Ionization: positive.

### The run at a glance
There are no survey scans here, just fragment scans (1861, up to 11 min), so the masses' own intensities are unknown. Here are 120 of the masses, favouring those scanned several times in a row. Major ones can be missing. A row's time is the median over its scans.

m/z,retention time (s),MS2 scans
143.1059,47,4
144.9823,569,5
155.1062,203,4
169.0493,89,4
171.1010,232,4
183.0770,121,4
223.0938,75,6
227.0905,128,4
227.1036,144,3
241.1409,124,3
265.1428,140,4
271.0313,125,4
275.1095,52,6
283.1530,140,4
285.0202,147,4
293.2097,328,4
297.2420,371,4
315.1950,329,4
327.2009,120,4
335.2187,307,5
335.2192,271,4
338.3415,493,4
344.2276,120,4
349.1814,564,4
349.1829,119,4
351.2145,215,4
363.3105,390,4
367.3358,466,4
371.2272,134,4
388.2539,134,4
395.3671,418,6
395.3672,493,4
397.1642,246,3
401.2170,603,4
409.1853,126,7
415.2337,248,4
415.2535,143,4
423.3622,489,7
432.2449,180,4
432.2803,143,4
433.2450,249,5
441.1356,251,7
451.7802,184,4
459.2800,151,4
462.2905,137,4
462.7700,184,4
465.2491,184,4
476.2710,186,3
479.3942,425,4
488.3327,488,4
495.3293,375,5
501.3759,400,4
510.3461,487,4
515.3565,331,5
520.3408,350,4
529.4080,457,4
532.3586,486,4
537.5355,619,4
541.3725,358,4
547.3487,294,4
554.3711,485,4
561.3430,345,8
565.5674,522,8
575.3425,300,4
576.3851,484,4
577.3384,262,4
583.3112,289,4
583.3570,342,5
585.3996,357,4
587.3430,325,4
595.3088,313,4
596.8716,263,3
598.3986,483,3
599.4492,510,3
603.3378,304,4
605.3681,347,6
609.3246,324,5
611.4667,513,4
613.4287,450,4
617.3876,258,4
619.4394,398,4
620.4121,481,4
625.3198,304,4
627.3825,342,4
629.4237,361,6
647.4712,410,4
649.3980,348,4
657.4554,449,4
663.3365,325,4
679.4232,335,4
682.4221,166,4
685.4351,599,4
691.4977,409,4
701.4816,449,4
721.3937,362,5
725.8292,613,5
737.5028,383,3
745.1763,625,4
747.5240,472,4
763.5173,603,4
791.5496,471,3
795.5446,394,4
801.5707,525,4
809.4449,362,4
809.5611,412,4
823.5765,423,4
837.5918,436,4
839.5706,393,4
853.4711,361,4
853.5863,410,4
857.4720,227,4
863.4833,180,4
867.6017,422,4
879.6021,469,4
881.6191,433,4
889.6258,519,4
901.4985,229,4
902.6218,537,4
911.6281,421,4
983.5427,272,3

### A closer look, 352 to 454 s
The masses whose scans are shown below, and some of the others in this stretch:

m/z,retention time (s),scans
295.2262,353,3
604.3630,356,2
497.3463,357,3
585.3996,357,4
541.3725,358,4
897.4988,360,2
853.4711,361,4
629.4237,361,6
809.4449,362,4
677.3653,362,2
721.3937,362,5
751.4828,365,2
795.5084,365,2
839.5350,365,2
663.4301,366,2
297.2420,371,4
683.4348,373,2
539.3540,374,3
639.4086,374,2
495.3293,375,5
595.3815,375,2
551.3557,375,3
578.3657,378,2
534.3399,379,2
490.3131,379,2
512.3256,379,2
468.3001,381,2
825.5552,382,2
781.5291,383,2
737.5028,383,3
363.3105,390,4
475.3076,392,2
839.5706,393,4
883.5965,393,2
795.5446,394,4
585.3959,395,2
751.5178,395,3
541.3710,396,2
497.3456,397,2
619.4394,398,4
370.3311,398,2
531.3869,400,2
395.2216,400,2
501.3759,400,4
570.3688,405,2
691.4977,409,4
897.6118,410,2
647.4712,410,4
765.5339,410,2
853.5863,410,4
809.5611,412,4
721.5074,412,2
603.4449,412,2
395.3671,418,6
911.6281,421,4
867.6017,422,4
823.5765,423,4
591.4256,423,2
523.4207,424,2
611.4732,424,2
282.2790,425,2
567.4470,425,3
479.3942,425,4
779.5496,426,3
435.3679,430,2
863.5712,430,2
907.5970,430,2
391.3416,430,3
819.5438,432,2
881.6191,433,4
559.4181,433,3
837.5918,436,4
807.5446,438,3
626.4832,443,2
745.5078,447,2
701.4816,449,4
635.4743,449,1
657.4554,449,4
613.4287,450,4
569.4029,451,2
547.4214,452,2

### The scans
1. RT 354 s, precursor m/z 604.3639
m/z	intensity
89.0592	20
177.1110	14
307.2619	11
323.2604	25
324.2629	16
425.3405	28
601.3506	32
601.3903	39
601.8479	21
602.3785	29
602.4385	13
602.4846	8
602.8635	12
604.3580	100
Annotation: Small ions: 89.0592 C4H9O2+.

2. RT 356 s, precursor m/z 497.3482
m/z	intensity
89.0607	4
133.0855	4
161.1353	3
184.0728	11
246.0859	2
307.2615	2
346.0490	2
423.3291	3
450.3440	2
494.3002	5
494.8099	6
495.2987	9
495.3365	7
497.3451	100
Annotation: Small ions: 133.0855 C6H13O3+.

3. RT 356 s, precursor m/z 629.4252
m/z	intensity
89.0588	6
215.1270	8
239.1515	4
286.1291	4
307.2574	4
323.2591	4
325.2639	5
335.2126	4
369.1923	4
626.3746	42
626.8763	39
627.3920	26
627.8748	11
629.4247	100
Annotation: Small ions: 89.0588 C4H9O2+.

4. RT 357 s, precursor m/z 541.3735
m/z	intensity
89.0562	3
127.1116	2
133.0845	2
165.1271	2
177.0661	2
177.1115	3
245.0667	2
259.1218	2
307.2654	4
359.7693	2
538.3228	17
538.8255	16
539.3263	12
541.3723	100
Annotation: Small ions: 165.1271 C11H17O+, 127.1116 C8H15O+.

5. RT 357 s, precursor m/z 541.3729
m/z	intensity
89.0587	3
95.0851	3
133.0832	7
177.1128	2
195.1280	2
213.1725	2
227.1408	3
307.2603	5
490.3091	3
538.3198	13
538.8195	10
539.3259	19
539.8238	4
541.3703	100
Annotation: Tentative composition C30H53O8+.

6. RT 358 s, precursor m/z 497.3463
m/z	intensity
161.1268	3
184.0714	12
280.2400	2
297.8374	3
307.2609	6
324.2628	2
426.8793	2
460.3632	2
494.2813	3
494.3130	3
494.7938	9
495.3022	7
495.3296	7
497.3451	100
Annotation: Unknown.

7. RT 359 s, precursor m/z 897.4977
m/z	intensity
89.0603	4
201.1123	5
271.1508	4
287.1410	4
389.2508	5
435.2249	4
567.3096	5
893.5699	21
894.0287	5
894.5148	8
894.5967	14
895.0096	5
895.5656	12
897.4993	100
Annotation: Tentative composition C48H74NaO14+. This scan alone may not settle the call.

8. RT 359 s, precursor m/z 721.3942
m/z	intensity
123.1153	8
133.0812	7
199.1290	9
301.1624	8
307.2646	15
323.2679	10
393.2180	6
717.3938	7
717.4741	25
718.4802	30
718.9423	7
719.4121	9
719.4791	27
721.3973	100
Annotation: No annotation.

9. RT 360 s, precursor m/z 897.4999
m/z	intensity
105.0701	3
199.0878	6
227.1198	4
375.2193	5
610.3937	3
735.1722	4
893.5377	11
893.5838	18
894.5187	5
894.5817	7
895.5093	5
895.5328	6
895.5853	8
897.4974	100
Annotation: Tentative composition C48H74NaO14+. This scan alone may not settle the call.

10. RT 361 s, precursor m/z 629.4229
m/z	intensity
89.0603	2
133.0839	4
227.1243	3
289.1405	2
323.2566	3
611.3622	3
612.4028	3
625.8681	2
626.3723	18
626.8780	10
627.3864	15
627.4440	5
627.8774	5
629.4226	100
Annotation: Small ions: 89.0603 C4H9O2+.

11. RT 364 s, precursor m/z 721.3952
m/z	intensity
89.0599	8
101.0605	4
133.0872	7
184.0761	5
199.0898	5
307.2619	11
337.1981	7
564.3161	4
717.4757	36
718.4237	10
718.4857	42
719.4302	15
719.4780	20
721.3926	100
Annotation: Small ions: 89.0599 C4H9O2+.

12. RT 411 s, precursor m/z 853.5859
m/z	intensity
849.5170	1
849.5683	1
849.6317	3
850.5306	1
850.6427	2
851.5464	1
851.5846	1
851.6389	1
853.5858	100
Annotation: Tentative composition C42H86NaO15+. This ion alone may not settle the call.

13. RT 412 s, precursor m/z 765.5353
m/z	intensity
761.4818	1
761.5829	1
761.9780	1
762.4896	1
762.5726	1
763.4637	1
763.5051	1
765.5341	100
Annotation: Tentative composition C38H78NaO13+. This ion alone may not settle the call.

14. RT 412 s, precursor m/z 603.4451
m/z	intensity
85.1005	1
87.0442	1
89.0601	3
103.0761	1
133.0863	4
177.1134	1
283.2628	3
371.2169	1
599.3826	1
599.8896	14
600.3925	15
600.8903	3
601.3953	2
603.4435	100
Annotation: Small ions: 133.0863 C6H13O3+, 89.0601 C4H9O2+, 87.0442 C4H7O2+, 85.1005 C6H13+.

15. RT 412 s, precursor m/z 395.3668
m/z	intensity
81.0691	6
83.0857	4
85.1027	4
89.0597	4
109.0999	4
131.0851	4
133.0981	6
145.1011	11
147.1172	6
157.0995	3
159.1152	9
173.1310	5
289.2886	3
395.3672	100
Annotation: The ion is C29H47+. This scan alone may not settle the call.

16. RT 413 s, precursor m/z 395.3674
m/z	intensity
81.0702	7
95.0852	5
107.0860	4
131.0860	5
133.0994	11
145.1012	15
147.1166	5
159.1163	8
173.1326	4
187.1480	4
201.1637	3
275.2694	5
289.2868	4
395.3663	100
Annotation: Tentative composition C29H47+. (p = 0.88).
Structure candidates, most likely first:
  Ikshusterol, CCC(CCC(C)C1CCC2C3C(O)C=C4CC(O)CCC4(C)C3CCC12C)C(C)C as [M+H-2H2O]+ (19%)
  Stigmast-4-ene-3,6-diol, CCC(CCC(C)C1CCC2C3CC(O)C4=CC(O)CCC4(C)C3CCC12C)C(C)C as [M+H-2H2O]+ (4%)
  CCC(CCC(C)C1CCC2C3C=CC4=CC=CCC4(C)C3CCC12C)C(C)C as [M+H]+ (4%)
  not listed (73%)
Fragment ions:
  m/z 81.0702 C6H9+
  m/z 95.0852 C7H11+
  m/z 107.0860 C8H11+
  m/z 131.0860 C10H11+
  m/z 145.1012 C11H13+
  m/z 147.1166 C11H15+
  m/z 159.1163 C12H15+
  m/z 173.1326 C13H17+
  m/z 187.1480 C14H19+
  m/z 201.1637 C15H21+ (loss of C14H26)
  m/z 395.3663 precursor

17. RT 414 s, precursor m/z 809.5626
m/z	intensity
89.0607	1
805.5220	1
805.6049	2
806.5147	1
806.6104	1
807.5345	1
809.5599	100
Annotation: Tentative composition C40H82NaO14+. This ion alone may not settle the call.

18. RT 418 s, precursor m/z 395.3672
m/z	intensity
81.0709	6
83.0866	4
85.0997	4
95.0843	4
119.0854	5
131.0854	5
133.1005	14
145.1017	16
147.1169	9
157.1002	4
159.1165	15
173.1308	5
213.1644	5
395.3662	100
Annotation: Tentative composition C29H47+. (p = 0.88). Class: Steroids and steroid derivatives.
Structure candidates, most likely first:
  Ikshusterol, CCC(CCC(C)C1CCC2C3C(O)C=C4CC(O)CCC4(C)C3CCC12C)C(C)C as [M+H-2H2O]+ (19%)
  Stigmast-4-ene-3,6-diol, CCC(CCC(C)C1CCC2C3CC(O)C4=CC(O)CCC4(C)C3CCC12C)C(C)C as [M+H-2H2O]+ (4%)
  CCC(CCC(C)C1CCC2C3C=CC4=CC=CCC4(C)C3CCC12C)C(C)C as [M+H]+ (4%)
  not listed (73%)
Fragment ions:
  m/z 119.0854 C9H11+
  m/z 131.0854 C10H11+
  m/z 133.1005 C10H13+
  m/z 145.1017 C11H13+
  m/z 147.1169 C11H15+
  m/z 157.1002 C12H13+
  m/z 159.1165 C12H15+
  m/z 395.3662 precursor

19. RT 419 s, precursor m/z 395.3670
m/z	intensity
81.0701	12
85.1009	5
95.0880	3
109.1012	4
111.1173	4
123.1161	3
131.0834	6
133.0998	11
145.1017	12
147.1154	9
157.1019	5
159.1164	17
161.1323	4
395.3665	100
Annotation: The ion is C29H47+. This scan alone may not settle the call. (p = 0.93).
Fragment ions:
  m/z 81.0701 C6H9+
  m/z 85.1009 C6H13+
  m/z 109.1012 C8H13+
  m/z 111.1173 C8H15+
  m/z 123.1161 C9H15+
  m/z 145.1017 C11H13+
  m/z 157.1019 C12H13+
  m/z 159.1164 C12H15+
  m/z 161.1323 C12H17+
  m/z 395.3665 precursor

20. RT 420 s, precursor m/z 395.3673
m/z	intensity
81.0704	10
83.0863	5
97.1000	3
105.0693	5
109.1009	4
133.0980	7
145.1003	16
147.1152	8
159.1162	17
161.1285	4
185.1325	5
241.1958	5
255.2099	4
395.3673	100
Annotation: Tentative composition C29H47+. (p = 0.88). Class: Steroids and steroid derivatives.
Structure candidates, most likely first:
  Ikshusterol, CCC(CCC(C)C1CCC2C3C(O)C=C4CC(O)CCC4(C)C3CCC12C)C(C)C as [M+H-2H2O]+ (19%)
  Stigmast-4-ene-3,6-diol, CCC(CCC(C)C1CCC2C3CC(O)C4=CC(O)CCC4(C)C3CCC12C)C(C)C as [M+H-2H2O]+ (4%)
  CCC(CCC(C)C1CCC2C3C=CC4=CC=CCC4(C)C3CCC12C)C(C)C as [M+H]+ (4%)
  not listed (73%)
Fragment ions:
  m/z 81.0704 C6H9+
  m/z 83.0863 C6H11+
  m/z 105.0693 C8H9+
  m/z 109.1009 C8H13+
  m/z 145.1003 C11H13+
  m/z 159.1162 C12H15+
  m/z 185.1325 C14H17+
  m/z 241.1958 C18H25+ (loss of C11H22)
  m/z 255.2099 C19H27+ (loss of C10H20)
  m/z 395.3673 precursor

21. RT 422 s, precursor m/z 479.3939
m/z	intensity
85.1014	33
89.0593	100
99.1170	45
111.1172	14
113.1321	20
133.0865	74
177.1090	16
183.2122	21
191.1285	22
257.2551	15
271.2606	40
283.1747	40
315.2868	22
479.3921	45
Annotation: Ion C26H55O7+, likely [M+H]+ of C26H54O7; structure open. This scan alone may not settle the call. (p = 0.74).
Structure candidates for C26H54O7 [M+H]+, most likely first:
  3,6,9,12,15,18-Hexaoxadotriacontan-1-ol, CCCCCCCCCCCCCCOCCOCCOCCOCCOCCOCCO (28%)
  CCCCCCCCCCOCCOCCOCCOCCOCCOCCCCCCO (3%)
  not listed (69%)
Fragment ions:
  m/z 85.1014 C6H13+
  m/z 99.1170 C7H15+
  m/z 111.1172 C8H15+
  m/z 113.1321 C8H17+
  m/z 283.1747 C12H27O7+ (loss of C14H28)
  m/z 479.3921 precursor

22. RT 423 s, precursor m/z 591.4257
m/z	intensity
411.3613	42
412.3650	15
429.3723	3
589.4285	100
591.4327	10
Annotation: Ion C35H59O7+, likely [M+H]+ of C35H58O7; structure open. Some main peaks are unassigned, so the spectrum may be mixed.

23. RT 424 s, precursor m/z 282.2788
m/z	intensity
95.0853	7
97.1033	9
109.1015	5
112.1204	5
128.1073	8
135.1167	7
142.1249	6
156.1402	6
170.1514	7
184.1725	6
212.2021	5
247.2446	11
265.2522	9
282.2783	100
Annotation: The ion is C18H36NO+.

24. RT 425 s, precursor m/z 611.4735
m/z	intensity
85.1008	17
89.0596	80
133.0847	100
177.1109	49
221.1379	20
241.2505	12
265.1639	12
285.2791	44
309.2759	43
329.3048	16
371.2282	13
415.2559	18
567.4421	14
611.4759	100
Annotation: Small ions: 89.0596 C4H9O2+, 85.1008 C6H13+.

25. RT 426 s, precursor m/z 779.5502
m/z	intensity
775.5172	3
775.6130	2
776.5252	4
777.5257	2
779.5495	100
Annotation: Tentative composition C39H80NaO13+. This ion alone may not settle the call.

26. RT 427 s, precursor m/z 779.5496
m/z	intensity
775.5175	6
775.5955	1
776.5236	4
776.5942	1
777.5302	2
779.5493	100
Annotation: Tentative composition C39H80NaO13+. This ion alone may not settle the call.

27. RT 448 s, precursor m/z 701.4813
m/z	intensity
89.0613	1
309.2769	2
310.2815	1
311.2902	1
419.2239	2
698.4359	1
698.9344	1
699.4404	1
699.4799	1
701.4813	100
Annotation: Tentative composition C36H70NaO11+. This scan alone may not settle the call.

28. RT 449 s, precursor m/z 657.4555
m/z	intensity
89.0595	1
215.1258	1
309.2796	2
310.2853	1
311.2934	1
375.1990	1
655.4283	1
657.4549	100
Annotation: Tentatively CCCCCCCCC=CCCCCCCCC(=O)OCCOCCOCCOCCOCCOCCOCCOCCO or a related isomer (C34H66O10, [M+Na]+). (p = 0.69).
Fragment ions:
  m/z 215.1258 C9H20NaO4+
  m/z 309.2796 C20H37O2+
  m/z 311.2934 C20H39O2+
  m/z 657.4549 precursor

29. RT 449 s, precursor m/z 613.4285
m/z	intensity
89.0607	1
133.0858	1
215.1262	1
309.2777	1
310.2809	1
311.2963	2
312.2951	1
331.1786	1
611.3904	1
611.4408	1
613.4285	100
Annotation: Tentative composition C32H62NaO9+. This scan alone may not settle the call.

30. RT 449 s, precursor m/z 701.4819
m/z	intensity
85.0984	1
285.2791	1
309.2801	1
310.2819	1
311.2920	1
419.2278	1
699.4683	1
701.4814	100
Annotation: Tentatively CCCCCCCCC=CCCCCCCCC(=O)OCCOCCOCCOCCOCCOCCOCCOCCOCCO or a related isomer (C36H70O11, [M+Na]+).

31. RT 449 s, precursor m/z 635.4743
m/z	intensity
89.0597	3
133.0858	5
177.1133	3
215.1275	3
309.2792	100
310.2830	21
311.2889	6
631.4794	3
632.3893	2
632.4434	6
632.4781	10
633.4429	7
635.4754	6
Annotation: Elutes with scan 28, and together they fit one molecule, C34H66O10, as [M+Na]+ there and [M+H]+ here. Tentatively CCCCCCCCC=CCCCCCCCC(=O)OCCOCCOCCOCCOCCOCCOCCOCCO or a related isomer (C34H66O10, [M+H]+). (p = 0.53).
Fragment ions:
  m/z 309.2792 C20H37O2+
  m/z 635.4754 precursor

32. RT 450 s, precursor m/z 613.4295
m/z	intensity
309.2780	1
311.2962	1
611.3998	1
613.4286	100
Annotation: Tentative composition C32H62NaO9+. This scan alone may not settle the call.

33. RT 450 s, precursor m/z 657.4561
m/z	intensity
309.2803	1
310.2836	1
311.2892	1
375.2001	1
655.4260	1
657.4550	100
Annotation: Tentative composition C34H66NaO10+. This scan alone may not settle the call.

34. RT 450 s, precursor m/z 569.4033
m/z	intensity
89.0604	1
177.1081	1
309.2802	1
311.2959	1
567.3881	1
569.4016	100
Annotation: Tentative composition C30H58NaO8+. This scan alone may not settle the call.

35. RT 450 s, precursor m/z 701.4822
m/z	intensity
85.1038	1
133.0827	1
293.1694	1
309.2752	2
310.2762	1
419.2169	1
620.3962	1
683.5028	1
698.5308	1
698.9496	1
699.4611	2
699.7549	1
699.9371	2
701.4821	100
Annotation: Tentative composition C36H70NaO11+. This scan alone may not settle the call.

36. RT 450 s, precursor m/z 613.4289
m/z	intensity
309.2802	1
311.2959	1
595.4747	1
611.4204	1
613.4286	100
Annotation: The ion is C32H62NaO9+. This scan alone may not settle the call.

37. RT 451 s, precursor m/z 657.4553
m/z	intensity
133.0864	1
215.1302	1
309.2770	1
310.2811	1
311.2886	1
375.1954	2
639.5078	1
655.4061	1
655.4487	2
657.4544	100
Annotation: Tentative composition C34H66NaO10+. This scan alone may not settle the call.

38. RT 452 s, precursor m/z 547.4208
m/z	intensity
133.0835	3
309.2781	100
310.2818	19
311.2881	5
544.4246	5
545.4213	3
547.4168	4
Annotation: Tentatively CCCCCCCCC=CCCCCCCCC(=O)OCCOCCOCCOCCOCCOCCO or a related isomer (C30H58O8, [M+H]+). (p = 0.54).
Fragment ions:
  m/z 309.2781 C20H37O2+
  m/z 547.4168 precursor

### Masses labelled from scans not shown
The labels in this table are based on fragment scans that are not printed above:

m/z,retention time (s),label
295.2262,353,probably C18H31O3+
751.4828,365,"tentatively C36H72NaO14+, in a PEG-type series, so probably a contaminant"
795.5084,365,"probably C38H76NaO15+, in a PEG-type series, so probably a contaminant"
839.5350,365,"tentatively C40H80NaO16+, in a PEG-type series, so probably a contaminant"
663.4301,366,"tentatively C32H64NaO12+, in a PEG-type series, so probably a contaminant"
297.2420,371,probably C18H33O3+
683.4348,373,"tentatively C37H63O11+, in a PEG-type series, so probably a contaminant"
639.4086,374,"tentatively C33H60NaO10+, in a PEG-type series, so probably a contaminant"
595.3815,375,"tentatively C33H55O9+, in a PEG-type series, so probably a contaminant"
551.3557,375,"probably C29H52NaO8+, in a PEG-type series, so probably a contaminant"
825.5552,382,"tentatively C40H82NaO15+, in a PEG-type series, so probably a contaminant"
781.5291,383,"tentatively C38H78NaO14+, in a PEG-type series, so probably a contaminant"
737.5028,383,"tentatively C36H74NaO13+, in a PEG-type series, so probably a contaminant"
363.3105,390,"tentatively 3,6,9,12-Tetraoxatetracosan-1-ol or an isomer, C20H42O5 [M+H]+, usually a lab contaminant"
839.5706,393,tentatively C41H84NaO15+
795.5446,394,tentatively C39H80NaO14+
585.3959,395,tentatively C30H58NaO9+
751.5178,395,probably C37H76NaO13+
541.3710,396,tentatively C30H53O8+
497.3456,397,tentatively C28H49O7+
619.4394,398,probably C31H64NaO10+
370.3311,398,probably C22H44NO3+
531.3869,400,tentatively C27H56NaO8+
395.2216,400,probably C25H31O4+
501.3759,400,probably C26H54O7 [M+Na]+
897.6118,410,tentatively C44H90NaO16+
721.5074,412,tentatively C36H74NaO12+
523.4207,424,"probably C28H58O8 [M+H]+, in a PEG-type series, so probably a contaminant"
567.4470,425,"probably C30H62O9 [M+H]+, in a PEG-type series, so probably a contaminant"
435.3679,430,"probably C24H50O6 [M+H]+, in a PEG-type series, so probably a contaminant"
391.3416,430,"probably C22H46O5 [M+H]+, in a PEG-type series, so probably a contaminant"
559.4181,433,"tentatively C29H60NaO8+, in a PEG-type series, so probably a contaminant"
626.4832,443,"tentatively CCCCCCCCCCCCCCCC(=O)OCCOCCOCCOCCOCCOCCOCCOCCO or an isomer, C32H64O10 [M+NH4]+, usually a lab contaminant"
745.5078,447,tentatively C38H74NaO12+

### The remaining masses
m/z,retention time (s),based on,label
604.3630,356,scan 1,unknown
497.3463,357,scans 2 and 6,unknown
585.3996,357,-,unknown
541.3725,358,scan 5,tentatively C30H53O8+
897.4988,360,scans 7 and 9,"tentatively C48H74NaO14+, in a PEG-type series, so probably a contaminant"
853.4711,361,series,"likely a PEG-type polymer or detergent, one of a series with steps of C2H4O"
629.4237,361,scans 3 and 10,unknown
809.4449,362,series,"likely a PEG-type polymer or detergent, one of a series with steps of C2H4O"
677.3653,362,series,"likely a PEG-type polymer or detergent, one of a series with steps of C2H4O"
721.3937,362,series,"likely a PEG-type polymer or detergent, one of a series with steps of C2H4O"
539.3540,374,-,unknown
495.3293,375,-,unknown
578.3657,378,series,"likely a PEG-type polymer or detergent, one of a series with steps of C2H4O"
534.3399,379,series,"likely a PEG-type polymer or detergent, one of a series with steps of C2H4O"
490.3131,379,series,"likely a PEG-type polymer or detergent, one of a series with steps of C2H4O"
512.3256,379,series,"likely a PEG-type polymer or detergent, one of a series with steps of C2H4O"
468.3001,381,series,"likely a PEG-type polymer or detergent, one of a series with steps of C2H4O"
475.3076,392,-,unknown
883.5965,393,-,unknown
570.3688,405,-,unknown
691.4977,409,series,"likely a PEG-type polymer or detergent, one of a series with steps of C2H4O"
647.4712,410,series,"likely a PEG-type polymer or detergent, one of a series with steps of C2H4O"
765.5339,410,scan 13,tentatively C38H78NaO13+
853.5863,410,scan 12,tentatively C42H86NaO15+
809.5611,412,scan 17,tentatively C40H82NaO14+
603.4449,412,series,"likely a PEG-type polymer or detergent, one of a series with steps of C2H4O"
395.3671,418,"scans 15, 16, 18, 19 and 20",probably C29H47+
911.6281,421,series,"likely a PEG-type polymer or detergent, one of a series with steps of C2H4O"
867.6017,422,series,"likely a PEG-type polymer or detergent, one of a series with steps of C2H4O"
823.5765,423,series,"likely a PEG-type polymer or detergent, one of a series with steps of C2H4O"
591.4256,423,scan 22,probably C35H58O7 [M+H]+ (the spectrum may be mixed)
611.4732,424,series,"likely a PEG-type polymer or detergent, one of a series with steps of C2H4O"
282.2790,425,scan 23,probably C18H36NO+
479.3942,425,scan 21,"probably C26H54O7 [M+H]+, in a PEG-type series, so probably a contaminant"
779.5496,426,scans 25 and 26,"tentatively C39H80NaO13+, in a PEG-type series, so probably a contaminant"
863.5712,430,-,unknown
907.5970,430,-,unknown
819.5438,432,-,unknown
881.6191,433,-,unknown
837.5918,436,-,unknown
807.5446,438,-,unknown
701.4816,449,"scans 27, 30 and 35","tentatively CCCCCCCCC=CCCCCCCCC(=O)OCCOCCOCCOCCOCCOCCOCCOCCOCCO or an isomer, C36H70O11 [M+Na]+, usually a lab contaminant"
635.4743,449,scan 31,"tentatively CCCCCCCCC=CCCCCCCCC(=O)OCCOCCOCCOCCOCCOCCOCCOCCO or an isomer, C34H66O10 [M+H]+, usually a lab contaminant"
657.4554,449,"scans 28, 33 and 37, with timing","probably [M+Na]+ of the molecule that gives 635.4743 (C34H66O10), usually a lab contaminant"
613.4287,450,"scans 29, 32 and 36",tentatively C32H62NaO9+
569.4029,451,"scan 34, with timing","probably [M+Na]+ of the molecule that gives 547.4214 (tentatively CCCCCCCCC=CCCCCCCCC(=O)OCCOCCOCCOCCOCCOCCO or an isomer), usually a lab contaminant"
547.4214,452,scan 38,"tentatively CCCCCCCCC=CCCCCCCCC(=O)OCCOCCOCCOCCOCCOCCO or an isomer, C30H58O8 [M+H]+, usually a lab contaminant"

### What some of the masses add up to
- At 449 s, 2 masses probably come from one molecule, tentatively CCCCCCCCC=CCCCCCCCC(=O)OCCOCCOCCOCCOCCOCCOCCOCCO or an isomer (C34H66O10), usually a lab contaminant: 635.4743 [M+H]+ and 657.4554 [M+Na]+.
- At 452 s, 2 masses probably come from one molecule, tentatively CCCCCCCCC=CCCCCCCCC(=O)OCCOCCOCCOCCOCCOCCO or an isomer (C30H58O8), usually a lab contaminant: 547.4214 [M+H]+ and 569.4029 [M+Na]+.